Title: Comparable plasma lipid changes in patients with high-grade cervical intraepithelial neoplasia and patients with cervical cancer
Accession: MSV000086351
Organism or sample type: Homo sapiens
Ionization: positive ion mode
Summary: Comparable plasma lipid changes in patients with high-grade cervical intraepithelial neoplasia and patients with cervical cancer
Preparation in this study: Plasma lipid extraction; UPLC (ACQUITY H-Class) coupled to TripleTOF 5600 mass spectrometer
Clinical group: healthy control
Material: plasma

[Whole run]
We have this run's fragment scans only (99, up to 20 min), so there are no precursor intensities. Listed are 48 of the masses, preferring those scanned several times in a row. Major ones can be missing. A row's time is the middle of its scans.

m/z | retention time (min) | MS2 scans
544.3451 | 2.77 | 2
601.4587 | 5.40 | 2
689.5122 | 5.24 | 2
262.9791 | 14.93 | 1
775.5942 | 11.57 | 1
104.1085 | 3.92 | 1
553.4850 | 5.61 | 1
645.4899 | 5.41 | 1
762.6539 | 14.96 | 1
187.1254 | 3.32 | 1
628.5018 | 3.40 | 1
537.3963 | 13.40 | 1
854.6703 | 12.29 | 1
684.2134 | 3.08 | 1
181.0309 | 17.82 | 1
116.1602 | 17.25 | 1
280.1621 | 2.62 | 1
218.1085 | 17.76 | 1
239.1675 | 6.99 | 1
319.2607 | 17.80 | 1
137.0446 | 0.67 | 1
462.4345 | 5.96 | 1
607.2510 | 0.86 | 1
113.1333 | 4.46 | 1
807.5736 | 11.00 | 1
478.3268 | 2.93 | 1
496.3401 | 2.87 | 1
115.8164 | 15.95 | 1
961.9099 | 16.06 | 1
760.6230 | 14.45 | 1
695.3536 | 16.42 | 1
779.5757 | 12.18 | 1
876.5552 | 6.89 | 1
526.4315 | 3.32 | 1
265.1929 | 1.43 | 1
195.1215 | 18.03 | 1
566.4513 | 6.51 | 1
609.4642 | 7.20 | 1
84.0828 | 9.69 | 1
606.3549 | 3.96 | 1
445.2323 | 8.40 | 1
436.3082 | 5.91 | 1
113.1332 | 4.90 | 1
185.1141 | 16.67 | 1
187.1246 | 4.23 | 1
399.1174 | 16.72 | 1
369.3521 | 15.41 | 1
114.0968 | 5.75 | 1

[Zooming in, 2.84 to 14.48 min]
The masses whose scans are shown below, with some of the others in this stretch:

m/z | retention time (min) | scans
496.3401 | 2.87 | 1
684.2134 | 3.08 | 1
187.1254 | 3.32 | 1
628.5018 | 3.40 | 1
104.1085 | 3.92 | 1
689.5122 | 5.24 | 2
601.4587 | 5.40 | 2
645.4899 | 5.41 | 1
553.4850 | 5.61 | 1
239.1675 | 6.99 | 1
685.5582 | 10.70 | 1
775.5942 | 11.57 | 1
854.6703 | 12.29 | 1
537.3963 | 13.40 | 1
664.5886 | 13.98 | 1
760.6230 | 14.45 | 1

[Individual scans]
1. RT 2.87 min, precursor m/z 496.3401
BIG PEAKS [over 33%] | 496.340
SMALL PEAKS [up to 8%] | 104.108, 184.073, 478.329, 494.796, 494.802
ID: Ion formula probably C24H51NO7P+. A better scan would help confirm this.

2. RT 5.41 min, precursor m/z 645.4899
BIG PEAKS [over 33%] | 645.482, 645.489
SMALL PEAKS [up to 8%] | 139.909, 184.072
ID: Likely the lipid SM 30:2;O2 (C35H69N2O6P, [M+H]+). A better scan would help confirm this.
Annotated peaks:
- 645.489 C35H70N2O6P+ (precursor)
- 184.072 C5H15NO4P+

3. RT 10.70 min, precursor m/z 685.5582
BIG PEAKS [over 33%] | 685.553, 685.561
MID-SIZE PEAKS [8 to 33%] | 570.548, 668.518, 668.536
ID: Likely inorganic or metal-containing ion.

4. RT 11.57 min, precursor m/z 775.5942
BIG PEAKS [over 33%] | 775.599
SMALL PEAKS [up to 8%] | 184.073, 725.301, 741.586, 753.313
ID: Ion formula probably C42H84N2O8P+.
Annotated peaks:
- 775.599 C42H84N2O8P+ (precursor)
- 184.073 C5H15NO4P+

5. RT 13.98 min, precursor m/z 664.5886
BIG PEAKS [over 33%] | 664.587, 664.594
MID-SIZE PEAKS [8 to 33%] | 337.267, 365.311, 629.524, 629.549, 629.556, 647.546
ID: Ion formula probably C41H78NO5+.

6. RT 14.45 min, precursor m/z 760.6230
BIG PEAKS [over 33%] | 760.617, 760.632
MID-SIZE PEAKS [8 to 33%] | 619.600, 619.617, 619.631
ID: Likely the lipid LPE 38:1 (C43H86NO7P, [M+H]+).
Annotated peaks:
- 760.617 C43H87NO7P+ (precursor)
- 619.600 C41H79O3+

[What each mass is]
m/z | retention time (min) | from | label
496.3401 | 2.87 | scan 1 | tentatively C24H51NO7P+
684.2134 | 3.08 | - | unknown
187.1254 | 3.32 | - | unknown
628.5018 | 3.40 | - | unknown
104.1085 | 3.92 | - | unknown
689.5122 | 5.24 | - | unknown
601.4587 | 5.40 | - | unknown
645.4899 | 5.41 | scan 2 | likely SM 30:2;O2, C35H69N2O6P [M+H]+
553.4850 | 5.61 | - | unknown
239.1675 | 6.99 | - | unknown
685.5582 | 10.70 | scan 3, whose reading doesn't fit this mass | unknown
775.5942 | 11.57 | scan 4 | tentatively C42H84N2O8P+
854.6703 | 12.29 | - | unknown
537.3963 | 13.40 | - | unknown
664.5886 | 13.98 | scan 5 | tentatively C41H78NO5+
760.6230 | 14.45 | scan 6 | likely LPE 38:1, C43H86NO7P [M+H]+